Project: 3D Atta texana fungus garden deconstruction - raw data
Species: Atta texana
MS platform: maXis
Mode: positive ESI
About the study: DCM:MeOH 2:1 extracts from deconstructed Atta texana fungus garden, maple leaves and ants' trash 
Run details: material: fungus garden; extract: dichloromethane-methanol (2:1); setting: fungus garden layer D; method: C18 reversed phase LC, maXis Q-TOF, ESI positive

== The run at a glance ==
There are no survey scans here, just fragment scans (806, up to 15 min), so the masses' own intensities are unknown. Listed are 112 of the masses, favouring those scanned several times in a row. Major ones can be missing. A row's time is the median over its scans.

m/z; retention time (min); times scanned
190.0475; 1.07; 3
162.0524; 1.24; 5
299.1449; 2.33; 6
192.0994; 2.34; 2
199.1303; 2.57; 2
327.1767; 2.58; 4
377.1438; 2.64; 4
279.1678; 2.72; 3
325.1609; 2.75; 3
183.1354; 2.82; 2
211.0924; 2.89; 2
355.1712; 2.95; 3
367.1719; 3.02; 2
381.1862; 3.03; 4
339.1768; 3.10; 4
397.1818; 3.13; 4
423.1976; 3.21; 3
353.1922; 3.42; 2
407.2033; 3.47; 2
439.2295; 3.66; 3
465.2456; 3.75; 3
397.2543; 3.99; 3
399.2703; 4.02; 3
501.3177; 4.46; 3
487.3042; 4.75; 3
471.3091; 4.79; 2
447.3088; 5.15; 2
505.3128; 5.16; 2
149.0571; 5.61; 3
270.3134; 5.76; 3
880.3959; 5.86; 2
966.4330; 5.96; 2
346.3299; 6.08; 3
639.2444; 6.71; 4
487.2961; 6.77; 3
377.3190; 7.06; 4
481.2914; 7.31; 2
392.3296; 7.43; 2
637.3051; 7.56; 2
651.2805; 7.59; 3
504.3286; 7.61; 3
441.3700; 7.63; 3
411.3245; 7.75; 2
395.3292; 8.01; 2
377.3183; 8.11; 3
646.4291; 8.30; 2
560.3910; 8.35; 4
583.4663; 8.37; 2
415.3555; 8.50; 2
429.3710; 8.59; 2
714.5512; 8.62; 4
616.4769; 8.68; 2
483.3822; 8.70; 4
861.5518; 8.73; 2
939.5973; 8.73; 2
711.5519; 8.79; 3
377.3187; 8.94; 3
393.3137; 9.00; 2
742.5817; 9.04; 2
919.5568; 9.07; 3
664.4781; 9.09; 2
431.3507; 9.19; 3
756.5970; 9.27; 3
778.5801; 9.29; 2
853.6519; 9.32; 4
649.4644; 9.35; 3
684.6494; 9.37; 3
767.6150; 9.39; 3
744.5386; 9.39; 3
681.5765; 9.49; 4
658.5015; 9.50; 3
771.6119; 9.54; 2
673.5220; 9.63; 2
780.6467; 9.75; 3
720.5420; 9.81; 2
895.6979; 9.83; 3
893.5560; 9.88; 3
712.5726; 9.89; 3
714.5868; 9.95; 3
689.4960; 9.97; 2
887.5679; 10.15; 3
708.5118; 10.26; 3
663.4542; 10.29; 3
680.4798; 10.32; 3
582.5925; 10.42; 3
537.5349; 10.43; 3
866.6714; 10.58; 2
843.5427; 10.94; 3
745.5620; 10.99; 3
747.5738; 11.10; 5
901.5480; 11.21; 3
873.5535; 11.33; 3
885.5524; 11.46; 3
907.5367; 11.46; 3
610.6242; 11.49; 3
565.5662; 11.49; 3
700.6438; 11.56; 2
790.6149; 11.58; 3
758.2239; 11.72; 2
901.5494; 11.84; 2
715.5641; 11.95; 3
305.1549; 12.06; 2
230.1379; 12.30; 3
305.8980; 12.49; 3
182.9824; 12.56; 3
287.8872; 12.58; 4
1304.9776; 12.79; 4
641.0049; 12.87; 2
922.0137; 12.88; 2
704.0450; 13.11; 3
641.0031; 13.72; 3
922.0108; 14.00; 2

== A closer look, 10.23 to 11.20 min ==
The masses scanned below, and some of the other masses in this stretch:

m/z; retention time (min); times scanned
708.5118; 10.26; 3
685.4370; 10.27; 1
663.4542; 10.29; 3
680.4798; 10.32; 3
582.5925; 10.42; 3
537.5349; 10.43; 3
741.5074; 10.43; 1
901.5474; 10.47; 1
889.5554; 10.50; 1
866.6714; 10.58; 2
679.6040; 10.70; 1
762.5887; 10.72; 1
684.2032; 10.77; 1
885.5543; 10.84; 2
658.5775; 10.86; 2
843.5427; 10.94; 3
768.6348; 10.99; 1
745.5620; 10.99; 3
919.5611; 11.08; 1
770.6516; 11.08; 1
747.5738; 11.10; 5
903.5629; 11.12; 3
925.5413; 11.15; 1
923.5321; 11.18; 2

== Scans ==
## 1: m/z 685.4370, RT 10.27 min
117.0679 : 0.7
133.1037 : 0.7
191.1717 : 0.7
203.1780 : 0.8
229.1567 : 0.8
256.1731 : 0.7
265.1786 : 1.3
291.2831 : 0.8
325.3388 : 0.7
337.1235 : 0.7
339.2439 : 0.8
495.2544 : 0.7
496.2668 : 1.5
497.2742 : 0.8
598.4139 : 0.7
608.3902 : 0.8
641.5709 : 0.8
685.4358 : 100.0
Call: Best ion formula, uncertain: C42H63NaO4P+. This ion alone may not settle the call.

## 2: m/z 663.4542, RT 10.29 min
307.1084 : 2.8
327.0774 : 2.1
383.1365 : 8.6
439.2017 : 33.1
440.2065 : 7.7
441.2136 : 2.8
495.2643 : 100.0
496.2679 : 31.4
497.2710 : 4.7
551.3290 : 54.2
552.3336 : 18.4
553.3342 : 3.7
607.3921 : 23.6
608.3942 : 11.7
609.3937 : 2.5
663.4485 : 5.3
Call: C42H63O4P, seen as [M+H]+. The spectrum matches Tris(2,4-di-tert-butylphenyl)phosphate, CC(C)(C)c1ccc(OP(=O)(Oc2ccc(C(C)(C)C)cc2C(C)(C)C)Oc2ccc(C(C)(C)C)cc2C(C)(C)C)c(C(C)(C)C)c1 (MSI level 2).
Peak assignments:
- 327.0774 = C18H16O4P+
- 439.2017 = C26H32O4P+
- 495.2643 = C30H40O4P+
- 551.3290 = C34H48O4P+
- 607.3921 = C38H56O4P+
- 663.4485 = C42H64O4P+ precursor

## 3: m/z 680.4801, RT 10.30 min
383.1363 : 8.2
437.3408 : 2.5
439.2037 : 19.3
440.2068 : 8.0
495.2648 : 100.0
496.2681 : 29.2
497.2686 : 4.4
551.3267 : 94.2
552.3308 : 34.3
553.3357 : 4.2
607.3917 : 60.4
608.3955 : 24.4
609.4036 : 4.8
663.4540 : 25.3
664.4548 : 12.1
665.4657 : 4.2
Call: Comes out with scan 2, and together they fit one molecule, C42H63O4P, as [M+H]+ there and [M+NH4]+ here. [M+NH4]+ of C42H63O4P, probably Tris(2,4-di-tert-butylphenyl)phosphate, CC(C)(C)c1ccc(OP(=O)(Oc2ccc(C(C)(C)C)cc2C(C)(C)C)Oc2ccc(C(C)(C)C)cc2C(C)(C)C)c(C(C)(C)C)c1. Confidence 0.80.
Ranked candidates for C42H63O4P [M+NH4]+:
- Tris(2,4-di-tert-butylphenyl)phosphate, CC(C)(C)c1ccc(OP(=O)(Oc2ccc(C(C)(C)C)cc2C(C)(C)C)Oc2ccc(C(C)(C)C)cc2C(C)(C)C)c(C(C)(C)C)c1, p=0.80
- something else, p=0.20
Peak assignments:
- 439.2037 = C26H32O4P+
- 495.2648 = C30H40O4P+
- 551.3267 = C34H48O4P+
- 607.3917 = C38H56O4P+
- 609.4036 = C38H58O4P+
- 663.4540 = C42H64O4P+

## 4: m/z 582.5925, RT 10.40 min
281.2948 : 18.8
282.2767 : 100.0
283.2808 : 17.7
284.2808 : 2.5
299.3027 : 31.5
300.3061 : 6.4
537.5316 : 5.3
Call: Best ion formula, uncertain: C36H76N3O2+. This scan alone may not settle the call.

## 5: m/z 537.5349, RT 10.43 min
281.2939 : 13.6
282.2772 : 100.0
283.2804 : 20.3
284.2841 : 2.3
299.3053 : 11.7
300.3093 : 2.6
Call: Ion formula C34H69N2O2+; adduct and structure open. This scan alone may not settle the call.

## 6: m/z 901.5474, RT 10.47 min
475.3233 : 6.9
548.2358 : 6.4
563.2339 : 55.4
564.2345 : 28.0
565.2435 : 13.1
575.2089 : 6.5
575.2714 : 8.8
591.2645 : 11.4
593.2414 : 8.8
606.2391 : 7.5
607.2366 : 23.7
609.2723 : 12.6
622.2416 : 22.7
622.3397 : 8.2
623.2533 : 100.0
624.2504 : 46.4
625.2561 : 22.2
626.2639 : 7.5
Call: Ion C55H73N4O7+, likely [M+H]+ of C55H72N4O7; structure open.

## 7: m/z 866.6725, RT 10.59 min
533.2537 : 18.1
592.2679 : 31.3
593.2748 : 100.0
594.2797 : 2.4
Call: Best ion formula, uncertain: C48H93NNaO10+. This ion alone may not settle the call. Much of the strong signal is not assigned to this ion.

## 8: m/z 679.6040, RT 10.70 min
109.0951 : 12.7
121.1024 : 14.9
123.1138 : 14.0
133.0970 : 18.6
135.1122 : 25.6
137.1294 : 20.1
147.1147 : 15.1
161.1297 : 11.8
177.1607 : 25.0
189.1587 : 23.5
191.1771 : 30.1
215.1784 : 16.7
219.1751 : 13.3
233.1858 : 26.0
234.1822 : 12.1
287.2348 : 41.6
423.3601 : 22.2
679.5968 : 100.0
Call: Low-mass fragments fit 135.1122 C5H15N2O2+, 133.0970 C5H13N2O2+.

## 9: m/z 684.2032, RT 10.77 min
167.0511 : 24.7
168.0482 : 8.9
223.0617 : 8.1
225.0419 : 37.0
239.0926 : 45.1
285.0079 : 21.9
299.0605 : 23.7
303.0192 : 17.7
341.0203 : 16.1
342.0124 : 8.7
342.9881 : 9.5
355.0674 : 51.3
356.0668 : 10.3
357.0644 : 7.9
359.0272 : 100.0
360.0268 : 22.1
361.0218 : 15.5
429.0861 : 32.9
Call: Likely siloxane background ion. Confidence 0.95.

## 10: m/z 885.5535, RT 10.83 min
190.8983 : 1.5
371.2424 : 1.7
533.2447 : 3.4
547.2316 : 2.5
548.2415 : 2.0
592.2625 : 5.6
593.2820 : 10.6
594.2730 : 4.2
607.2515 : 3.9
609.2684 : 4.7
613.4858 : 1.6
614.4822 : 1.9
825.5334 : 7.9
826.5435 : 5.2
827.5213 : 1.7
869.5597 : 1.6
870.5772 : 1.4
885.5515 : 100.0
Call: Best ion formula, uncertain: C55H73N4O6+. This scan alone may not settle the call. Confidence 0.74.
Ranked candidates for C55H72N4O6 [M+H]+:
- Pheophytin-b, C=Cc1c(C)c2cc3nc(c4c5[nH]c(cc6nc(cc1[nH]2)C(C=O)=C6CC)c(C)c5C(=O)C4C(=O)OC)C(CCC(=O)OCC=C(C)CCCC(C)CCCC(C)CCCC(C)C)C3C, p=0.10
- C=CC1=C(CO)c2cc3[nH]c(cc4nc(c5c6[nH]c(cc1n2)c(C)c6C(O)=C5C(=O)OC)C(CCC(=O)OCC=C(C)CCCC(C)CCCC(C)CCCC(C)C)C4C)c(C)c3C=C, p=0.04
- CCC1c2cc3[nH]c4c(c3C)C(=O)C(C(=O)OC)=c4c3nc(cc4[nH]c(cc(n2)C1C)c(=C(C)O)c4C)C(C)C3CCC(=O)OCC=C(C)CCCC(C)CCC=C(C)CCC=C(C)C, p=0.04
- C=CC1=C(C)c2cc3[nH]c(c4c5nc(cc6[nH]c(cc1n2)c(C=O)c6CC)C(C)=C5C(=O)C4C(=O)OC)C(CCC(=O)OCC=C(C)CCCC(C)CCCC(C)CCCC(C)C)C3C, p=0.03
- something else, p=0.79
Peak assignments:
- 533.2447 = C34H33N2O4+
- 547.2316 = C33H31N4O4+
- 548.2415 = C35H34NO5+
- 607.2515 = C35H35N4O6+
- 609.2684 = C35H37N4O6+
- 613.4858 = C40H61N4O+
- 825.5334 = C53H69N4O4+
- 885.5515 = C55H73N4O6+ precursor

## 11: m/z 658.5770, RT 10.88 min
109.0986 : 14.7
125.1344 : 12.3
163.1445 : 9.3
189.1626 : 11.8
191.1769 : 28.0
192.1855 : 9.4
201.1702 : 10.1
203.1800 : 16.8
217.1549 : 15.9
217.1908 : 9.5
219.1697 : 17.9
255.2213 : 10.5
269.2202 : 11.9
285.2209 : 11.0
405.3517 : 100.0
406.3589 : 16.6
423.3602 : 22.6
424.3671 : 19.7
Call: Best ion formula, uncertain: C42H76NO4+. This scan alone may not settle the call. Much of the strong signal is not assigned to this ion.

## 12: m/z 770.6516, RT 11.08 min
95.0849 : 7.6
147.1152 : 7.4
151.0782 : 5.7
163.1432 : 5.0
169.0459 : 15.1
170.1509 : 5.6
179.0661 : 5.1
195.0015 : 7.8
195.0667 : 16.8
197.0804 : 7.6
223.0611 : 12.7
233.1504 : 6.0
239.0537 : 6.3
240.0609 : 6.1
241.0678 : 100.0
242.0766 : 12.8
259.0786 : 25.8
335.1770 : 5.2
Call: Low-mass fragments fit 163.1432 C7H19N2O2+, 95.0849 C7H11+.

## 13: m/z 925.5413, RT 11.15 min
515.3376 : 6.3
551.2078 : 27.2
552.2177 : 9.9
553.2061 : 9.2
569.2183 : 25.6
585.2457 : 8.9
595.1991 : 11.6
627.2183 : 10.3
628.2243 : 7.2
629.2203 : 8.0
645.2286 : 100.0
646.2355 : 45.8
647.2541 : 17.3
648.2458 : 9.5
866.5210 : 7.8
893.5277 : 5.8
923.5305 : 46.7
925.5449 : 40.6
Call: Best ion formula, uncertain: C55H74N4NaO7+. This ion alone may not settle the call. Confidence 0.69.
Peak assignments:
- 569.2183 = C33H30N4NaO4+
- 585.2457 = C34H34N4NaO4+
- 627.2183 = C35H32N4NaO6+
- 645.2286 = C35H34N4NaO7+
- 925.5449 = C55H74N4NaO7+ precursor

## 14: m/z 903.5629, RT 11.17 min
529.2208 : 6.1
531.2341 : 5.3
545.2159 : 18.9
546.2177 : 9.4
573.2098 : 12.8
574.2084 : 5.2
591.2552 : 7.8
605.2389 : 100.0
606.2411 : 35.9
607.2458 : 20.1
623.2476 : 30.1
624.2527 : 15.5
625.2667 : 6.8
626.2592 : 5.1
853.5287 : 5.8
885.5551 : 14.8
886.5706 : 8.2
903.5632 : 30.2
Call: Best ion formula, uncertain: C55H75N4O7+. Confidence 0.51.
Ranked candidates for C55H74N4O7 [M+H]+:
- C=Cc1c(C)c2cc3nc(c4c5[nH]c(cc6nc(cc1[nH]2)C(C=O)=C6CC)c(C)c5C(=O)C4(O)C(=O)OC)C(CCC(=O)OCCC(C)CCCC(C)CCCC(C)CCCC(C)C)C3C (in silico), p=0.10
- something else, p=0.90
Peak assignments:
- 545.2159 = C33H29N4O4+
- 605.2389 = C35H33N4O6+
- 623.2476 = C35H35N4O7+
- 625.2667 = C35H37N4O7+
- 853.5287 = C54H69N4O5+
- 885.5551 = C55H73N4O6+
- 903.5632 = C55H75N4O7+ precursor

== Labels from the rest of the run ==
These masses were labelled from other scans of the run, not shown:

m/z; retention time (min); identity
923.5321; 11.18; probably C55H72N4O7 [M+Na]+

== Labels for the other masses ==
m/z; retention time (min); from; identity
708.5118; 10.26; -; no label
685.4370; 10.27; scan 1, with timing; probably [M+Na]+ of the molecule that gives 663.4542 (putatively Tris(2,4-di-tert-butylphenyl)phosphate), usually a lab contaminant
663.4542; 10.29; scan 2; putatively Tris(2,4-di-tert-butylphenyl)phosphate, C42H63O4P [M+H]+, usually a lab contaminant
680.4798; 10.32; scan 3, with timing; probably [M+NH4]+ of the molecule that gives 663.4542 (putatively Tris(2,4-di-tert-butylphenyl)phosphate), usually a lab contaminant
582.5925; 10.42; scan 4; tentatively C36H76N3O2+
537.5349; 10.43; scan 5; probably C34H69N2O2+
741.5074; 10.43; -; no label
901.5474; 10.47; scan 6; probably C55H72N4O7 [M+H]+
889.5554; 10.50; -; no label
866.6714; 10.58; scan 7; tentatively C48H93NNaO10+ (the spectrum may be mixed)
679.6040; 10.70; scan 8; no label
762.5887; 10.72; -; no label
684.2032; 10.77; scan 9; probably a siloxane background ion
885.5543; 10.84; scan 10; tentatively C55H73N4O6+
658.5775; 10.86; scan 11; tentatively C42H76NO4+ (the spectrum may be mixed)
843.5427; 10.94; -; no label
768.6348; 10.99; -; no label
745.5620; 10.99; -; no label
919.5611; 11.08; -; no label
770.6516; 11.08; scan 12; no label
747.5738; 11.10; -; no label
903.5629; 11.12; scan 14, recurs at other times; tentatively C55H75N4O7+ (perhaps background, or a peak's tail)
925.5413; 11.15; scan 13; tentatively C55H74N4NaO7+

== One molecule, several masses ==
- At 10.29 min, 3 masses probably come from one molecule, putatively Tris(2,4-di-tert-butylphenyl)phosphate (C42H63O4P), usually a lab contaminant: 663.4542 [M+H]+, 685.4370 [M+Na]+ and 680.4798 [M+NH4]+.